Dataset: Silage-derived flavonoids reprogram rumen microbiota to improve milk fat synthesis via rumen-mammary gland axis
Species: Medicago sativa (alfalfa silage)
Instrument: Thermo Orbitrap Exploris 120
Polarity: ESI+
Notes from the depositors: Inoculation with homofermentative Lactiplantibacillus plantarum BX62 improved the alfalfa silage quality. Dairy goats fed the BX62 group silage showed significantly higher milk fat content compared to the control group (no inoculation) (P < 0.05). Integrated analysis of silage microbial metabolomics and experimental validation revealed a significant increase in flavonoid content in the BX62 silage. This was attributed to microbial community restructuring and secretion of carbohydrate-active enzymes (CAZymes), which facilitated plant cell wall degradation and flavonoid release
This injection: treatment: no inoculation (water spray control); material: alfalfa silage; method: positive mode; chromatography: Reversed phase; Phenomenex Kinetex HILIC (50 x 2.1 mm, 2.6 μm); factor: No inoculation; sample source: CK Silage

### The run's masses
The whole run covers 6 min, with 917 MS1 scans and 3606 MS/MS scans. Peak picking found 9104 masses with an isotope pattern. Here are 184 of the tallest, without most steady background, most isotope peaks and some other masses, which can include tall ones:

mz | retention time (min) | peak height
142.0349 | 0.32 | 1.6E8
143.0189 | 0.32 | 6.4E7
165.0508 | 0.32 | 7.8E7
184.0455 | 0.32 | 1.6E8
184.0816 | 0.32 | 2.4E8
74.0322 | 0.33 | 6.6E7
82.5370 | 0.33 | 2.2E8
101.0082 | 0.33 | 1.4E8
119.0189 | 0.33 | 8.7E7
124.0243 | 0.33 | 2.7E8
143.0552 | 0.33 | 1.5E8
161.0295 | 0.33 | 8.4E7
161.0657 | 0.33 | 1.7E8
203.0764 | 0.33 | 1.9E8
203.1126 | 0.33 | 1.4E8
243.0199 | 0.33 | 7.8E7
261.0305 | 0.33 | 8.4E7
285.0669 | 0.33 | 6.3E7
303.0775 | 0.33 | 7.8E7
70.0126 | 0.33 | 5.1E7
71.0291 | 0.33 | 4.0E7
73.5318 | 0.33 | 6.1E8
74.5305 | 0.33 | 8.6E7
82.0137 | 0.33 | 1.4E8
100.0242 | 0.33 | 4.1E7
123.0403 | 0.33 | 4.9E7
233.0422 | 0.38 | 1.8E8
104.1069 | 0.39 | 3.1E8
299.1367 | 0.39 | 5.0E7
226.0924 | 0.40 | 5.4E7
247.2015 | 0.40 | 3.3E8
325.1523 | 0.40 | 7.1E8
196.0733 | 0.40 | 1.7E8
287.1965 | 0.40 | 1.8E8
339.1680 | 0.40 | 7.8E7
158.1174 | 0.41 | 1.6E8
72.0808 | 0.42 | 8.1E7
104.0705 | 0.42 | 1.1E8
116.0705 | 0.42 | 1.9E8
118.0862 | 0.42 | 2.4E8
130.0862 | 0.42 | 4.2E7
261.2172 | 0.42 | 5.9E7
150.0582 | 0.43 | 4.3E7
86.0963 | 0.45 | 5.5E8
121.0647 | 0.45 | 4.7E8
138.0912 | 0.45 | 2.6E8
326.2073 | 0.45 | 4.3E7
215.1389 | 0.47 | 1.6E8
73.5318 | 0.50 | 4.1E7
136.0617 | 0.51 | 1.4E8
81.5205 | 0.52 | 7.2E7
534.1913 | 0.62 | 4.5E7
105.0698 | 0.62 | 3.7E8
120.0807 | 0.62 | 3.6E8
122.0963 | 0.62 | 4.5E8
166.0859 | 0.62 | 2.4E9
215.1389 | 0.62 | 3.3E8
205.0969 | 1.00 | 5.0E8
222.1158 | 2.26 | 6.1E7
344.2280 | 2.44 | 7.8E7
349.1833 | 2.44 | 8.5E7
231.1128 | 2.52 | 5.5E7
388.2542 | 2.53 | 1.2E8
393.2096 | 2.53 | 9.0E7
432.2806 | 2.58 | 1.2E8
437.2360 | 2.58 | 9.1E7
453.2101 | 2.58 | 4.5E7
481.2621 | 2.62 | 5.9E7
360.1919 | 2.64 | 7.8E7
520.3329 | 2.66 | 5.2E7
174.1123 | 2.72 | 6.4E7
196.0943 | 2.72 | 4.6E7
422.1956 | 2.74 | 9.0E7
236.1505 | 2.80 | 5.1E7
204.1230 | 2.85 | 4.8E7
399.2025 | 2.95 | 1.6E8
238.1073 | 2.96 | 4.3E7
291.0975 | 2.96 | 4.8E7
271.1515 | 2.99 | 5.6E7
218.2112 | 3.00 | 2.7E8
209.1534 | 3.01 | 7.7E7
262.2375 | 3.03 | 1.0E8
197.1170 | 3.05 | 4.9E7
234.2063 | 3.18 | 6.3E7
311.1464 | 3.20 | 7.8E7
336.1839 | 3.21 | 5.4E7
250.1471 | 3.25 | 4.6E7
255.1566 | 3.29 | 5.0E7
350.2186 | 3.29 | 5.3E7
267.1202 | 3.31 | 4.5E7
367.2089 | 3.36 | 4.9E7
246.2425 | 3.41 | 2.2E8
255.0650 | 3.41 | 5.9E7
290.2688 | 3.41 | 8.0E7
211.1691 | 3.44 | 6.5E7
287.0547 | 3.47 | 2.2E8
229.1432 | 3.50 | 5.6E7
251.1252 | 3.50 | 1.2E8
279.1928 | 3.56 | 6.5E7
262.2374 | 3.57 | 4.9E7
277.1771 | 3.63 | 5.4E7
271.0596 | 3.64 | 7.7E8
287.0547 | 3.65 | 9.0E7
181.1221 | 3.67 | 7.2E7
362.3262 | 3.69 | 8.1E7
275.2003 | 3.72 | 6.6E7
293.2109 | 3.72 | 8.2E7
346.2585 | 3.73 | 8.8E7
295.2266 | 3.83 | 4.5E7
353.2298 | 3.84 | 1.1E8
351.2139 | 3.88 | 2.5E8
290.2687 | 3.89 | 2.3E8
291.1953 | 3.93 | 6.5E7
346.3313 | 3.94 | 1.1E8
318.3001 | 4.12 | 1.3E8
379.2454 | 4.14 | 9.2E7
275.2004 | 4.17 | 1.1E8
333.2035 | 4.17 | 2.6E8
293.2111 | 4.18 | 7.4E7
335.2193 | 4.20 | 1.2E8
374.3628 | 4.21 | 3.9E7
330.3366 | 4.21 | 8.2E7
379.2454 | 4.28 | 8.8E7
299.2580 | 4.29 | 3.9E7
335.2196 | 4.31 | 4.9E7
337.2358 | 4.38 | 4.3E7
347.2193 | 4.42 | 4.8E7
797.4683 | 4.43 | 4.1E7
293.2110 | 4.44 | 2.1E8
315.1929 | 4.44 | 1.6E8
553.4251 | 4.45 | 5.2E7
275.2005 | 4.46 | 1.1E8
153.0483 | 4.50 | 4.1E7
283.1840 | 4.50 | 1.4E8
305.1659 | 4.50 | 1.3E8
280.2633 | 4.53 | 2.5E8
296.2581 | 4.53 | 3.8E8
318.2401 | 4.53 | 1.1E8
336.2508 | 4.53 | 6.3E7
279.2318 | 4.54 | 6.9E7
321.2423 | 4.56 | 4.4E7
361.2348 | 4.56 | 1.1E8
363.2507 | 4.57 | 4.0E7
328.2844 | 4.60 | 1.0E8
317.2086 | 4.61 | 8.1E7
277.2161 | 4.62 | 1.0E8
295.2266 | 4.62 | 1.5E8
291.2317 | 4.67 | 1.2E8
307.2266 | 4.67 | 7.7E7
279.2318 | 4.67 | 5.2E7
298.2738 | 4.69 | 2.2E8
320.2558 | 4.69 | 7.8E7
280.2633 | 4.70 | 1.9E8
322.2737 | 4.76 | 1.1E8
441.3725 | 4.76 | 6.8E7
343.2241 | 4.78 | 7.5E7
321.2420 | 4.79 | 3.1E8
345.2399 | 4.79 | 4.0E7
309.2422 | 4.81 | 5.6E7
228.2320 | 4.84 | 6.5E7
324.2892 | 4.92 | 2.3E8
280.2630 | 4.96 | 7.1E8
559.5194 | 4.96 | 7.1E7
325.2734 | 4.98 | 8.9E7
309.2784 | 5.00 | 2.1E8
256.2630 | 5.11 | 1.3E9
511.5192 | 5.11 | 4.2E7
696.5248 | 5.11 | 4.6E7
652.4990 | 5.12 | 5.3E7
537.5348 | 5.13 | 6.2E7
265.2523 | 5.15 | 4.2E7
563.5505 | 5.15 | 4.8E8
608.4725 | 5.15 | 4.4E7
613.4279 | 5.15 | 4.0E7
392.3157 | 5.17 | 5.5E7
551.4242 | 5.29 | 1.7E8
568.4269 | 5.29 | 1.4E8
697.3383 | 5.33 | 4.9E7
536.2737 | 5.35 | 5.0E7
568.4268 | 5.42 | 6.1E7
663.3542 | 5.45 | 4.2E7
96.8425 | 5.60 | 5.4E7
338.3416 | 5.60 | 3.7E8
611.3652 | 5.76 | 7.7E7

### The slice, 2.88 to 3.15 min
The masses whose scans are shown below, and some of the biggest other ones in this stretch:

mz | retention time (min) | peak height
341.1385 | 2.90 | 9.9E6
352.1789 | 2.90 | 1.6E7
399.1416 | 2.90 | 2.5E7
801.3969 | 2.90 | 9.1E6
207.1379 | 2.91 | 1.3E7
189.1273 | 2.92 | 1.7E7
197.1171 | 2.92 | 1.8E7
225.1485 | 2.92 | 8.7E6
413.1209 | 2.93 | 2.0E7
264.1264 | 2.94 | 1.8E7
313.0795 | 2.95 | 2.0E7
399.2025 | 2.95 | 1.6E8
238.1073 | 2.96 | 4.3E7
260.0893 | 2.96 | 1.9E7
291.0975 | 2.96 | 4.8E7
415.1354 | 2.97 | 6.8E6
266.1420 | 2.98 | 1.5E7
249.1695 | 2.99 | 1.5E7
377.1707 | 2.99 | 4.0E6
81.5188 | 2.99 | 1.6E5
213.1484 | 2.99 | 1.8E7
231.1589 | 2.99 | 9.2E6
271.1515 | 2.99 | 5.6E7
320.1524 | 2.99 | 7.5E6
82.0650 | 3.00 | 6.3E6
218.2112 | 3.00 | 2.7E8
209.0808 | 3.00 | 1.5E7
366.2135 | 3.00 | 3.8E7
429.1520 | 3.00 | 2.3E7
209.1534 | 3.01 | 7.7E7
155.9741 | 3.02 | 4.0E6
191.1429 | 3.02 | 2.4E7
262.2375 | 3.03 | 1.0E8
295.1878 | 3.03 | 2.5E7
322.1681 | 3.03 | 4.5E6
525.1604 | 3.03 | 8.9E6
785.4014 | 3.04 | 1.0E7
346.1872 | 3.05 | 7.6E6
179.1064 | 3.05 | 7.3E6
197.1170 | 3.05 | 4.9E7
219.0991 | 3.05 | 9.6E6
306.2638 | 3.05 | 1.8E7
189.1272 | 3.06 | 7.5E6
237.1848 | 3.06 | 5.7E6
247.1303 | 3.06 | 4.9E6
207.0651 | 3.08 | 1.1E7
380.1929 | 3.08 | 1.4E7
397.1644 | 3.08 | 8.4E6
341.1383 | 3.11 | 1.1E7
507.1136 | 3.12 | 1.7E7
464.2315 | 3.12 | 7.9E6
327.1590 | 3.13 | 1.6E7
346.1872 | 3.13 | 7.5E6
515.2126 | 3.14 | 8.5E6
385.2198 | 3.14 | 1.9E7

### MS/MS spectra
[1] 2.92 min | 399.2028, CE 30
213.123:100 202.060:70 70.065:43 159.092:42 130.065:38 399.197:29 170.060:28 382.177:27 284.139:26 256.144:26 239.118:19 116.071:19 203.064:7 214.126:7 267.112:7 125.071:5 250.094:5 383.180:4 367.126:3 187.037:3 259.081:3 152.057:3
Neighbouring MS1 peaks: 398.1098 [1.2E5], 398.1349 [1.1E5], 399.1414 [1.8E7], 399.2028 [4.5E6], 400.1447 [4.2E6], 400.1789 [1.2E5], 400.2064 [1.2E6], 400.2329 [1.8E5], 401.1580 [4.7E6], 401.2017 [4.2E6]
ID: [M+H]+ of C21H26N4O4; probably NC(Cc1c[nH]c2ccccc12)C(=O)N1CCCC1C(=O)N1CCCC1C(=O)O or a near isomer. Class: Polypeptides. The spectrum may be mixed.
Peak assignments:
  70.065 C4H8N+
  116.071 C5H10NO2+
  125.071 C6H9N2O+
  130.065 C9H8N+
  159.092 C10H11N2+
  170.060 C11H8NO+
  213.123 C10H17N2O3+
  239.118 C15H15N2O+
  256.144 C15H18N3O+
  284.139 C16H18N3O2+
  382.177 C21H24N3O4+ (NH3 lost)

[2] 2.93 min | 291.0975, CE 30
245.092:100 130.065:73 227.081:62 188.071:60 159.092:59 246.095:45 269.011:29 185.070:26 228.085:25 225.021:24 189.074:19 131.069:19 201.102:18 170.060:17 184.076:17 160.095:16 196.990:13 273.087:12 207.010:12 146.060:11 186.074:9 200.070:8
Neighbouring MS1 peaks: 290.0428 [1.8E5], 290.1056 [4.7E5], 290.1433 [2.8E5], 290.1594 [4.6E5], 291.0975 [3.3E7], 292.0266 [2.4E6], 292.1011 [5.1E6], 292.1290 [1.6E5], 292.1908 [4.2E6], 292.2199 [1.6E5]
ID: Composition C14H15N2O5+; not identified further. Class: Carboxylic acids and derivatives.
Peak assignments:
  130.065 C9H8N+
  146.060 C9H8NO+
  159.092 C10H11N2+
  170.060 C11H8NO+
  184.076 C12H10NO+
  185.070 C11H9N2O+
  188.071 C11H10NO2+
  200.070 C12H10NO2+ (C2H5NO3 lost)
  201.102 C12H13N2O+ (C2H2O4 lost)
  227.081 C13H11N2O2+ (CH2O2 + H2O lost)
  245.092 C13H13N2O3+ (CH2O2 lost)
  273.087 C14H13N2O4+ (H2O lost)

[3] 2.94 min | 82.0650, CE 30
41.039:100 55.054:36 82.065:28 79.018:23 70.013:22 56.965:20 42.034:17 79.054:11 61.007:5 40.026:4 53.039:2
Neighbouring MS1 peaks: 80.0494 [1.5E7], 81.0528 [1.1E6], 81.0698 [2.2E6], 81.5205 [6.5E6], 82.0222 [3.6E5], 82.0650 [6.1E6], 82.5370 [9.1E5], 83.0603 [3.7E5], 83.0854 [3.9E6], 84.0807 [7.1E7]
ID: Best ion formula, uncertain: C5H8N+. The call may need more than this one scan. The spectrum may be mixed.
Peak assignments:
  41.039 C3H5+ (C2H3N lost)
  42.034 C2H4N+ (C3H4 lost)
  55.054 C4H7+ (HCN lost)
  82.065 C5H8N+ (precursor)

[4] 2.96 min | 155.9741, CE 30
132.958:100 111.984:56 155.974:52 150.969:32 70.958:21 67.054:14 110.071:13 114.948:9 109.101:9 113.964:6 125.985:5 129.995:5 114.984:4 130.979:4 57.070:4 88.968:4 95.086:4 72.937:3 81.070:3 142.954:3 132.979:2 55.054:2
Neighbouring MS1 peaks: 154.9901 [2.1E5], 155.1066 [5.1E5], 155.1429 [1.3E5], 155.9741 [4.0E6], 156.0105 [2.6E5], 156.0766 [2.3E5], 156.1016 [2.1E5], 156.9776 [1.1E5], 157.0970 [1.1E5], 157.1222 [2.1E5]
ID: Reads as inorganic or metal-containing ion.

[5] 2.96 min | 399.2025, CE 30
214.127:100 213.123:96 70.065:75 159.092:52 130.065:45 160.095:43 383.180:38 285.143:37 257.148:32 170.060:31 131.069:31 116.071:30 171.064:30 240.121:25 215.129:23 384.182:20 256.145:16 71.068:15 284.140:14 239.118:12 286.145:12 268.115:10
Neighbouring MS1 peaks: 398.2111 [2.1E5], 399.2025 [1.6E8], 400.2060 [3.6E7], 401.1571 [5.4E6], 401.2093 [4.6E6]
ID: Composition C21H27N4O4+; not identified further. Class: Polypeptides.
Peak assignments:
  70.065 C4H8N+
  116.071 C5H10NO2+
  130.065 C9H8N+
  159.092 C10H11N2+
  170.060 C11H8NO+
  171.064 C6H9N3O3+•
  213.123 C10H17N2O3+
  239.118 C15H15N2O+
  240.121 C10H16N4O3+•
  256.145 C15H18N3O+
  284.140 C16H18N3O2+

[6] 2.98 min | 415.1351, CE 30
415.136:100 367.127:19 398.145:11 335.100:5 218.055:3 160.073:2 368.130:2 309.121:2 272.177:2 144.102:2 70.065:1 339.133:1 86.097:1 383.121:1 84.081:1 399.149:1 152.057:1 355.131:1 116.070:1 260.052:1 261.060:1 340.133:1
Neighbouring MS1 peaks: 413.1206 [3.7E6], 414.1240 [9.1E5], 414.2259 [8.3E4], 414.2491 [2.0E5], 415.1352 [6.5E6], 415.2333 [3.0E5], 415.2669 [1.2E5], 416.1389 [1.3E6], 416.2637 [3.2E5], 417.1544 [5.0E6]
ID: Small ions: 144.102 C7H14NO2+, 86.097 C5H12N+, 84.081 C5H10N+, 70.065 C4H8N+.

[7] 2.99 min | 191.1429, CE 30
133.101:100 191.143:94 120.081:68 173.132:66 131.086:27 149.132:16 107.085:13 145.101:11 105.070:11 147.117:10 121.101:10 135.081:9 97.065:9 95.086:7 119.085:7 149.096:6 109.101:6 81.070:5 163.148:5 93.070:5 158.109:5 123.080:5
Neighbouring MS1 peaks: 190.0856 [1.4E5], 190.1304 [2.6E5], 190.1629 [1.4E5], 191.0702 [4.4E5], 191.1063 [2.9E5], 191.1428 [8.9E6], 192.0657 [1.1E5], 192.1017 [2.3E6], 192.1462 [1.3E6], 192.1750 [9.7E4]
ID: Mass differences fit H2O to 173.132, C2H2O to 149.132, C2H6O to 145.101. Small ions: 173.132 C13H17+, 163.148 C12H19+, 149.132 C11H17+, 149.096 C10H13O+, 147.117 C11H15+, 145.101 C11H13+, 135.081 C9H11O+, 133.101 C10H13+, 131.086 C10H11+, 121.101 C9H13+, 120.081 C8H10N+, 119.085 C9H11+, 109.101 C8H13+, 107.085 C8H11+, 105.070 C8H9+, 97.065 C6H9O+, 95.086 C7H11+, 93.070 C7H9+, 81.070 C6H9+. Often a marker: 120.081 (phenylalanine immonium); isomers are possible.

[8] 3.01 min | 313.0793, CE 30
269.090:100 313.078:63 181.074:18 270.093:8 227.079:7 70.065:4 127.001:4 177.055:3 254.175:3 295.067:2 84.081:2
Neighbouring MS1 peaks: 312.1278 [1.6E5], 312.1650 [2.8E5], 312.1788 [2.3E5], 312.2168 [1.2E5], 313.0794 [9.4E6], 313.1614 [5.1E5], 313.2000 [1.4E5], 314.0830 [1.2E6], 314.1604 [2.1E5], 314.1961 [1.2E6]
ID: [M+Na]+ of C14H14N2O5; best candidate, uncertain: Malonyltryptophan, O=C(O)CC(=O)NC(Cc1c[nH]c2ccccc12)C(=O)O. Class: Carboxylic acids and derivatives.
Possible structures for C14H14N2O5 [M+Na]+ (probability):
  Malonyltryptophan, O=C(O)CC(=O)NC(Cc1c[nH]c2ccccc12)C(=O)O: 0.60
  something else: 0.40
Peak assignments:
  70.065 C4H8N+
  181.074 C10H10N2Na+
  227.079 C11H12N2NaO2+ (C3H2O3 lost)
  269.090 C13H14N2NaO3+ (CO2 lost)
  313.078 C14H14N2NaO5+ (precursor)

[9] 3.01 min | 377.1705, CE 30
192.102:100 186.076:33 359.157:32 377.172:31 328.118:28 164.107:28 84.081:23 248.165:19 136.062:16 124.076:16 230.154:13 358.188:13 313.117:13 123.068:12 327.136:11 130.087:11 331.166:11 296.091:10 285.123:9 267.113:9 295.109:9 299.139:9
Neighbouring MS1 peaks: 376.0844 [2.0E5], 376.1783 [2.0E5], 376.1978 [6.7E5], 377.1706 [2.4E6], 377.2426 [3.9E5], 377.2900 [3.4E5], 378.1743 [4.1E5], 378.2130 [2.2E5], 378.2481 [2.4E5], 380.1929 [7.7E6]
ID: Ion C19H25N2O6+, likely [M+H]+ of C19H24N2O6; structure open.
Peak assignments:
  84.081 C5H10N+
  123.068 C7H9NO+•
  124.076 C7H10NO+
  130.087 C6H12NO2+
  136.062 C7H8N2O+•
  164.107 C10H14NO+
  186.076 C8H12NO4+
  192.102 C11H14NO2+
  230.154 C15H20NO+
  248.165 C15H22NO2+
  267.113 C16H15N2O2+
  285.123 C16H17N2O3+ (C3H8O3 lost)
  295.109 C17H15N2O3+
  299.139 C17H19N2O3+ (C2H6O3 lost)
  313.117 C17H17N2O4+
  328.118 C18H18NO5+
  331.166 C18H23N2O4+ (CH2O2 lost)
  377.172 C19H25N2O6+ (precursor)

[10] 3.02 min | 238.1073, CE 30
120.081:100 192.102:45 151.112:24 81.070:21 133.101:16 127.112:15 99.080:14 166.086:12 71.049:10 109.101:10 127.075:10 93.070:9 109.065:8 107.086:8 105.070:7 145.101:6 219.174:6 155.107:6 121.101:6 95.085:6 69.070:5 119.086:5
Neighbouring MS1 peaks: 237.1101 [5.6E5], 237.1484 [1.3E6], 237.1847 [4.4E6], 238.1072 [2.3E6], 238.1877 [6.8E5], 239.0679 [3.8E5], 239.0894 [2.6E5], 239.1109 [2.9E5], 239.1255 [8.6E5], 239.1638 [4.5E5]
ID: [M+H]+ of C12H15NO4; best candidate, uncertain: N-lactoyl-phenylalanine, CC(O)C(=O)NC(Cc1ccccc1)C(=O)O. Class: Carboxylic acids and derivatives.
Possible structures for C12H15NO4 [M+H]+ (probability):
  N-lactoyl-phenylalanine, CC(O)C(=O)NC(Cc1ccccc1)C(=O)O: 0.55
  3-hydroxypropionyl phenylalanine, O=C(CCO)NC(Cc1ccccc1)C(=O)O: 0.03
  something else: 0.42
Peak assignments:
  69.070 C5H9+
  71.049 C4H7O+
  81.070 C6H9+
  93.070 C7H9+
  95.085 C7H11+
  99.080 C6H11O+
  105.070 C8H9+
  107.086 C8H11+
  109.065 C7H9O+
  109.101 C8H13+
  119.086 C9H11+
  120.081 C8H10N+
  121.101 C9H13+
  127.075 C7H11O2+
  133.101 C10H13+
  145.101 C11H13+ (CH3NO4 lost)
  151.112 C10H15O+ (C2HNO3 lost)
  155.107 C9H15O2+ (C3HNO2 lost)
  166.086 C9H12NO2+ (C3H4O2 lost)
  192.102 C11H14NO2+ (CH2O2 lost)

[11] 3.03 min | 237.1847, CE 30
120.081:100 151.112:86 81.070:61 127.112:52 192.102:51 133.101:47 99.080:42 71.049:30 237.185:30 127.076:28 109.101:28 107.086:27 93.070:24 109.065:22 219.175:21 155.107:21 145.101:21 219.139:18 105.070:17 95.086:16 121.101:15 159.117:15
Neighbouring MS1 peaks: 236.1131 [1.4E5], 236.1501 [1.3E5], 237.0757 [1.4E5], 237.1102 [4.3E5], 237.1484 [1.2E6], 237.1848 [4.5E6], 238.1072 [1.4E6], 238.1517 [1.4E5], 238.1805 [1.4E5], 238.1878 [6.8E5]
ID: Mass differences fit H2O to 219.175. Small ions: 155.107 C9H15O2+, 151.112 C10H15O+, 133.101 C10H13+, 127.112 C8H15O+, 127.076 C7H11O2+, 121.101 C9H13+, 109.101 C8H13+, 109.065 C7H9O+, 107.086 C8H11+, 105.070 C8H9+, 99.080 C6H11O+, 95.086 C7H11+, 93.070 C7H9+, 81.070 C6H9+, 71.049 C4H7O+.

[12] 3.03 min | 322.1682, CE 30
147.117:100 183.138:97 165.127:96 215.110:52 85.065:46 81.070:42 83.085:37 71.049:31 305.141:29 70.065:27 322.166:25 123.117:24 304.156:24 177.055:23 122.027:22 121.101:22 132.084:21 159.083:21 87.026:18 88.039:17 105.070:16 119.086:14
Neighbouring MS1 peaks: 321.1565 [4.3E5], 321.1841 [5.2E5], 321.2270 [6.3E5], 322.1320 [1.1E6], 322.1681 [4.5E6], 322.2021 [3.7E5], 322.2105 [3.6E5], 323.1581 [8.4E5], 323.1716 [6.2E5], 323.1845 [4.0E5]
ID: Ion C14H28NO5S+, likely [M+H]+ of C14H27NO5S; structure open. Class: Carboxylic acids and derivatives.
Peak assignments:
  70.065 C4H8N+
  71.049 C4H7O+
  81.070 C6H9+
  83.085 C6H11+
  85.065 C5H9O+
  87.026 C4H7S+
  88.039 C3H6NO2+
  105.070 C8H9+
  119.086 C9H11+
  121.101 C9H13+
  122.027 C3H8NO2S+
  123.117 C9H15+
  132.084 C6H14NS+
  147.117 C11H15+
  165.127 C11H17O+
  177.055 C10H9O3+
  183.138 C11H19O2+
  215.110 C11H19O2S+
  305.141 C14H25O5S+ (NH3 lost)
  322.166 C14H28NO5S+ (precursor)

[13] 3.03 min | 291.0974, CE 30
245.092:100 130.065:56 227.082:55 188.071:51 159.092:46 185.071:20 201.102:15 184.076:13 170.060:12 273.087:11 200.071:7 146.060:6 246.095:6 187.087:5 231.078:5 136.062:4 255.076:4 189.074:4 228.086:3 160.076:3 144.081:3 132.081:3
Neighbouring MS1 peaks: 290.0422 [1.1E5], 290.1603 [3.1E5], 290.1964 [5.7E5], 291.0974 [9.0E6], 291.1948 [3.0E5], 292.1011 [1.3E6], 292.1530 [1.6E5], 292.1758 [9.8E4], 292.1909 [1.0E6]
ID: Comes out with scan 8, and the two masses fit one molecule, C14H14N2O5, as [M+Na]+ there and [M+H]+ here. [M+H]+ of C14H14N2O5; best candidate, uncertain: Malonyltryptophan, O=C(O)CC(=O)NC(Cc1c[nH]c2ccccc12)C(=O)O. Class: Carboxylic acids and derivatives.
Possible structures for C14H14N2O5 [M+H]+ (probability):
  Malonyltryptophan, O=C(O)CC(=O)NC(Cc1c[nH]c2ccccc12)C(=O)O: 0.67
  something else: 0.33
Peak assignments:
  130.065 C9H8N+
  146.060 C9H8NO+
  159.092 C10H11N2+
  170.060 C11H8NO+
  184.076 C12H10NO+
  185.071 C11H9N2O+
  187.087 C11H11N2O+
  188.071 C11H10NO2+
  200.071 C12H10NO2+ (C2H5NO3 lost)
  201.102 C12H13N2O+ (C2H2O4 lost)
  227.082 C13H11N2O2+ (CH2O2 + H2O lost)
  245.092 C13H13N2O3+ (CH2O2 lost)
  273.087 C14H13N2O4+ (H2O lost)

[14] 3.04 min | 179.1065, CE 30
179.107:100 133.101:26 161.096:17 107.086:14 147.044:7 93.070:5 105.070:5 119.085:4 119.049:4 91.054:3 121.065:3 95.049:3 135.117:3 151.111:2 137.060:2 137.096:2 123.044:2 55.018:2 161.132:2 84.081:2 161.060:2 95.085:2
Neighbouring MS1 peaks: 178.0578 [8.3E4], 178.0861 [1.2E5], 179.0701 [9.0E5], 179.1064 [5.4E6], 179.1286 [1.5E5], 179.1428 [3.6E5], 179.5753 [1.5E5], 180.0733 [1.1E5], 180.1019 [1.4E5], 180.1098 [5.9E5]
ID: Composition C11H15O2+; not identified further. Possibly formed in the source.
Peak assignments:
  55.018 C3H3O+
  91.054 C7H7+ (C4H8O2 lost)
  93.070 C7H9+ (C4H6O2 lost)
  95.049 C6H7O+ (C5H8O lost)
  95.085 C7H11+ (C4H4O2 lost)
  105.070 C8H9+ (C3H6O2 lost)
  107.086 C8H11+ (C3H4O2 lost)
  119.049 C8H7O+ (C3H8O lost)
  119.085 C9H11+ (C2H4O2 lost)
  121.065 C8H9O+ (C3H6O lost)
  123.044 C7H7O2+ (C4H8 lost)
  133.101 C10H13+ (CH2O2 lost)
  135.117 C10H15+ (CO2 lost)
  137.060 C8H9O2+ (C3H6 lost)
  137.096 C9H13O+ (C2H2O lost)
  151.111 C10H15O+ (CO lost)
  161.096 C11H13O+ (H2O lost)
  179.107 C11H15O2+ (precursor)

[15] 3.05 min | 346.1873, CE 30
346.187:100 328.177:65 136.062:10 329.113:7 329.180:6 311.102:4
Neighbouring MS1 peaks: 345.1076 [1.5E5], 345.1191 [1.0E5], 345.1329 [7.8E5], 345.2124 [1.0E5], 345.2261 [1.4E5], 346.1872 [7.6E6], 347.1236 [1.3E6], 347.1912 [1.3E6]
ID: C17H24N5O3+ fits the precursor's mass; [M+H]+ of C17H23N5O3. Structure not assigned.
Peak assignments:
  136.062 C5H6N5+
  328.177 C17H22N5O2+ (H2O lost)
  346.187 C17H24N5O3+ (precursor)

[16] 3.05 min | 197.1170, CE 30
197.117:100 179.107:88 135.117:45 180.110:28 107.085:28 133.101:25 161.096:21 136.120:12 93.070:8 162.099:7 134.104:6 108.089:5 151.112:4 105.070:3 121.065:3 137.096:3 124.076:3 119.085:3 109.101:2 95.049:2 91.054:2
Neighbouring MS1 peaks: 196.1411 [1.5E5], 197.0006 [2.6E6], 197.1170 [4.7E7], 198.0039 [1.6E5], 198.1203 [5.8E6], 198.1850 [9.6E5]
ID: C11H16O3, seen as [M+H]+. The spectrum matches Loliolide, CC1(C)CC(O)CC2(C)OC(=O)C=C12 (MSI level 2). Compound class: Organoheterocyclic compounds > Benzofurans.
Peak assignments:
  91.054 C7H7+
  93.070 C7H9+
  95.049 C6H7O+
  105.070 C8H9+ (C3H8O3 lost)
  107.085 C8H11+ (C3H6O3 lost)
  109.101 C8H13+ (C3H4O3 lost)
  119.085 C9H11+ (C2H6O3 lost)
  121.065 C8H9O+ (C3H8O2 lost)
  133.101 C10H13+ (CH2O2 + H2O lost)
  135.117 C10H15+ (CH2O3 lost)
  137.096 C9H13O+ (C2H4O2 lost)
  151.112 C10H15O+ (CH2O2 lost)
  161.096 C11H13O+ (2 H2O lost)
  179.107 C11H15O2+ (H2O lost)
  197.117 C11H17O3+ (precursor)

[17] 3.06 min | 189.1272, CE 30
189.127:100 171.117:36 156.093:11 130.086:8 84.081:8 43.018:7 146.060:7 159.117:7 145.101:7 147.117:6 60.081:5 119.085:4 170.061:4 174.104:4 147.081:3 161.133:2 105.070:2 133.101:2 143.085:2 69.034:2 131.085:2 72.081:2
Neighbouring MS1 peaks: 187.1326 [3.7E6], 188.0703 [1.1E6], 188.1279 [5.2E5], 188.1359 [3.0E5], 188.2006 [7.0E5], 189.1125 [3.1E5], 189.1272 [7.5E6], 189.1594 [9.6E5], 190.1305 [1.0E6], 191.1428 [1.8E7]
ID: The ion is best explained as C13H17O+.
Peak assignments:
  43.018 C2H3O+
  69.034 C4H5O+
  105.070 C8H9+ (C5H8O lost)
  119.085 C9H11+ (C4H6O lost)
  131.085 C10H11+ (C3H6O lost)
  133.101 C10H13+ (C3H4O lost)
  143.085 C11H11+ (C2H6O lost)
  145.101 C11H13+ (C2H4O lost)
  147.081 C10H11O+ (C3H6 lost)
  147.117 C11H15+ (C2H2O lost)
  156.093 C12H12+•
  159.117 C12H15+ (CH2O lost)
  161.133 C12H17+ (CO lost)
  171.117 C13H15+ (H2O lost)
  174.104 C12H14O+•
  189.127 C13H17O+ (precursor)

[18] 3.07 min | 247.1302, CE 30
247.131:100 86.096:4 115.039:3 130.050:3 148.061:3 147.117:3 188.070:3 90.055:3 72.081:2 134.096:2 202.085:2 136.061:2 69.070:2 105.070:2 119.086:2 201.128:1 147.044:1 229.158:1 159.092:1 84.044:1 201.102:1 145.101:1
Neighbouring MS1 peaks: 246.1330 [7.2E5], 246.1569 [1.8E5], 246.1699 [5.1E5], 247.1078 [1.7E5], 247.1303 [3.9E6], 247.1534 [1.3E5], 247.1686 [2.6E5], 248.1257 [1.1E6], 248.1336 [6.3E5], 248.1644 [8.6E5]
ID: Small ions: 148.061 C5H10NO4+, 147.117 C11H15+, 136.061 C5H6N5+, 130.050 C5H8NO3+, 119.086 C9H11+, 115.039 C5H7O3+, 105.070 C8H9+, 90.055 C3H8NO2+, 86.096 C5H12N+, 84.044 C4H6NO+, 72.081 C4H10N+, 69.070 C5H9+. Often a marker: 136.061 (protonated adenine), 86.096 (leucine or isoleucine immonium), 84.044 (glutamate or glutamine fragment); isomers are possible.

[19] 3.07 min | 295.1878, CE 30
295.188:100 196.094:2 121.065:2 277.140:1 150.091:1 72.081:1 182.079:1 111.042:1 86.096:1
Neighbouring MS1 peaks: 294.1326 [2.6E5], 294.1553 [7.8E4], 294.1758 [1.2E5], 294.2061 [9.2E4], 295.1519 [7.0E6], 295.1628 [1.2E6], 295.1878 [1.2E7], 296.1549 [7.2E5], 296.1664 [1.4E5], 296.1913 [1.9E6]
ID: Small ions: 86.096 C5H12N+, 72.081 C4H10N+. Often a marker: 86.096 (leucine or isoleucine immonium); isomers are possible.

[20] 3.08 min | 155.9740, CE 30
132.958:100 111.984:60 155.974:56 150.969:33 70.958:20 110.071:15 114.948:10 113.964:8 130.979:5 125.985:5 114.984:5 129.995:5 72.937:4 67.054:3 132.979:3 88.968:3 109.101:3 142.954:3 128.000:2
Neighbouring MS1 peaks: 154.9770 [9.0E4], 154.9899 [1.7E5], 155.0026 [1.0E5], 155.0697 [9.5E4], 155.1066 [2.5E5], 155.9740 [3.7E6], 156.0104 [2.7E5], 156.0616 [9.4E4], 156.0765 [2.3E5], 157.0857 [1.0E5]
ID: Reads as inorganic or metal-containing ion.

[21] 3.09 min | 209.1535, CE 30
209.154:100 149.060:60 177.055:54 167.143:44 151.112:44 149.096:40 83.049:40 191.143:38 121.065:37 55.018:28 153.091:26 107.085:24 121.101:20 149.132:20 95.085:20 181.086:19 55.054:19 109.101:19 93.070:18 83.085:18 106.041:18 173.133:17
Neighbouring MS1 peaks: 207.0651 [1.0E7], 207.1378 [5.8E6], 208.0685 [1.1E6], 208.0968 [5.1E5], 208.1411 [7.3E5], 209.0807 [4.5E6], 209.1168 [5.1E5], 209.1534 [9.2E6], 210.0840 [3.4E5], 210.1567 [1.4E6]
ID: Ion C13H21O2+, likely [M+H]+ of C13H20O2; structure open.
Peak assignments:
  55.018 C3H3O+
  55.054 C4H7+
  83.049 C5H7O+
  83.085 C6H11+
  93.070 C7H9+
  95.085 C7H11+
  106.041 C7H6O+•
  107.085 C8H11+
  109.101 C8H13+
  121.065 C8H9O+ (C5H12O lost)
  121.101 C9H13+ (C4H8O2 lost)
  149.096 C10H13O+ (C3H8O lost)
  149.132 C11H17+ (C2H4O2 lost)
  151.112 C10H15O+ (C3H6O lost)
  153.091 C9H13O2+ (C4H8 lost)
  167.143 C11H19O+ (C2H2O lost)
  173.133 C13H17+ (2 H2O lost)
  191.143 C13H19O+ (H2O lost)
  209.154 C13H21O2+ (precursor)

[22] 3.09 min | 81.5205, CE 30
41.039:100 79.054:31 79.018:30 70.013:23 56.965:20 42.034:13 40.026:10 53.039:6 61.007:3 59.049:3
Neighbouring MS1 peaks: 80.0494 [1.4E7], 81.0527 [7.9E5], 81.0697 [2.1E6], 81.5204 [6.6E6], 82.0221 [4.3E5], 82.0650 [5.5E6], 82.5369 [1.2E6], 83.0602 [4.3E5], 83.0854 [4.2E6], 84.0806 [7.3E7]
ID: Unassigned. The spectrum may be mixed.

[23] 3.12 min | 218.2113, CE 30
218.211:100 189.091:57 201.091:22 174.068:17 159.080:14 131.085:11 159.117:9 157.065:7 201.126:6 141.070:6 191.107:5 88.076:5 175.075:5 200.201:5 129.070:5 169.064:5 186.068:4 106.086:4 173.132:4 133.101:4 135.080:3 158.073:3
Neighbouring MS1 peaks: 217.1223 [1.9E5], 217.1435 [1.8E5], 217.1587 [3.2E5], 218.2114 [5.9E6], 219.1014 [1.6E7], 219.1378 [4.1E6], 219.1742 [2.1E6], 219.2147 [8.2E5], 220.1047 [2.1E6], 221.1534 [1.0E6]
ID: Composition C12H28NO2+; not identified further. This scan alone may not settle the call. Much of the strong signal is not assigned to this ion.

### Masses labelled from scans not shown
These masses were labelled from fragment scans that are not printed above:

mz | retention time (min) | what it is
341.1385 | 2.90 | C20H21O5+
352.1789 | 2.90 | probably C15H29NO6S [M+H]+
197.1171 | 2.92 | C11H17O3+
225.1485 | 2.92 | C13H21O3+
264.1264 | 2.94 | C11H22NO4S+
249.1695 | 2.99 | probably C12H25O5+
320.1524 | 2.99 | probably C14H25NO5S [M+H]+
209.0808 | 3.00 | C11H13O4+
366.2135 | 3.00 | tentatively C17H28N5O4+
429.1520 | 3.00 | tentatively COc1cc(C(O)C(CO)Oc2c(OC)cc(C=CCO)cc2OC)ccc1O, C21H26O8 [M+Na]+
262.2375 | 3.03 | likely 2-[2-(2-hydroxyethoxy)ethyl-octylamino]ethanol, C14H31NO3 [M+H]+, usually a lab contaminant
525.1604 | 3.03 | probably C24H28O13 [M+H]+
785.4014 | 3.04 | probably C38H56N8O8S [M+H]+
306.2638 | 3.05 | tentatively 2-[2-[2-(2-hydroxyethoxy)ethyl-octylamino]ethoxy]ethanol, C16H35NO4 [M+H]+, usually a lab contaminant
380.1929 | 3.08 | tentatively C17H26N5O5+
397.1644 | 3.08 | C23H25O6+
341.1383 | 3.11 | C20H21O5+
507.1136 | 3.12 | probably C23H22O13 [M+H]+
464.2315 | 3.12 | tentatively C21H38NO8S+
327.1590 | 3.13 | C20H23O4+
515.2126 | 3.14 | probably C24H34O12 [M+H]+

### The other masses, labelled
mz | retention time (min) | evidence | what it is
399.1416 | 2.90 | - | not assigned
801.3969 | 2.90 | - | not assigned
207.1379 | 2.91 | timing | probably [M+H-H2O]+ of the molecule that gives 225.1485 (C13H20O3)
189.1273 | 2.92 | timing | probably [M+H-2H2O]+ of the molecule that gives 225.1485 (C13H20O3)
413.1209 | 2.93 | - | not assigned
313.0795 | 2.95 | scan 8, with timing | probably [M+Na]+ of the molecule that gives 291.0975 (tentatively Malonyltryptophan)
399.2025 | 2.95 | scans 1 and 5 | likely NC(Cc1c[nH]c2ccccc12)C(=O)N1CCCC1C(=O)N1CCCC1C(=O)O or an isomer, C21H26N4O4 [M+H]+ (the spectrum may be mixed)
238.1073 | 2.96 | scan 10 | tentatively N-lactoyl-phenylalanine, C12H15NO4 [M+H]+
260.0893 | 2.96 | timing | probably [M+Na]+ of the molecule that gives 238.1073 (tentatively N-lactoyl-phenylalanine)
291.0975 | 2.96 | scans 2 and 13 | tentatively Malonyltryptophan, C14H14N2O5 [M+H]+
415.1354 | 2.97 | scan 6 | not assigned
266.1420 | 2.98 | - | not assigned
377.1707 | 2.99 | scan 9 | probably C19H24N2O6 [M+H]+
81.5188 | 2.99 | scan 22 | not assigned
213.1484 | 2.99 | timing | probably [M+H-2H2O]+ of the molecule that gives 249.1695 (C12H24O5)
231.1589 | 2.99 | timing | probably [M+H-H2O]+ of the molecule that gives 249.1695 (C12H24O5)
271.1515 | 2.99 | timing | probably [M+Na]+ of the molecule that gives 249.1695 (C12H24O5)
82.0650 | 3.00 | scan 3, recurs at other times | tentatively C5H8N+ (the spectrum may be mixed) (perhaps background, or a peak's tail)
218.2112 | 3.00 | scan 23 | probably C12H28NO2+ (the spectrum may be mixed)
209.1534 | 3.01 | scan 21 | probably C13H20O2 [M+H]+
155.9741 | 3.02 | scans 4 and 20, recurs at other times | probably an inorganic or metal-containing ion (perhaps background, or a peak's tail)
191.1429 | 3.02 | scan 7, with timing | probably [M+H-H2O]+ of the molecule that gives 209.1534 (C13H20O2)
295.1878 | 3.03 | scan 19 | not assigned
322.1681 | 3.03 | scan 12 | probably C14H27NO5S [M+H]+
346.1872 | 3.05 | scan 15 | probably C17H23N5O3 [M+H]+
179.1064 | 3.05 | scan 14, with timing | probably [M+H-H2O]+ of the molecule that gives 197.1170 (putatively Loliolide)
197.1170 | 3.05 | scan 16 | putatively Loliolide, C11H16O3 [M+H]+
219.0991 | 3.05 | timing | probably [M+Na]+ of the molecule that gives 197.1170 (putatively Loliolide)
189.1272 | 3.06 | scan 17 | C13H17O+
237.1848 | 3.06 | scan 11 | not assigned
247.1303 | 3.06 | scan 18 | not assigned
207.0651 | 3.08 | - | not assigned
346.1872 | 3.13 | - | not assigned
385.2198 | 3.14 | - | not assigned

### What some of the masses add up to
- At 2.92 min, 3 masses probably come from one molecule, C13H20O3: 225.1485 [M+H]+, 207.1379 [M+H-H2O]+ and 189.1273 [M+H-2H2O]+.
- At 2.96 min, 2 masses probably come from one molecule, tentatively Malonyltryptophan (C14H14N2O5): 291.0975 [M+H]+ and 313.0795 [M+Na]+.
- At 2.96 min, 2 masses probably come from one molecule, tentatively N-lactoyl-phenylalanine (C12H15NO4): 238.1073 [M+H]+ and 260.0893 [M+Na]+.
- At 2.99 min, 4 masses probably come from one molecule, C12H24O5: 249.1695 [M+H]+, 271.1515 [M+Na]+, 231.1589 [M+H-H2O]+ and 213.1484 [M+H-2H2O]+.
- At 3.01 min, 2 masses probably come from one molecule, C13H20O2: 209.1534 [M+H]+ and 191.1429 [M+H-H2O]+.
- At 3.05 min, 3 masses probably come from one molecule, putatively Loliolide (C11H16O3): 197.1170 [M+H]+, 219.0991 [M+Na]+ and 179.1064 [M+H-H2O]+.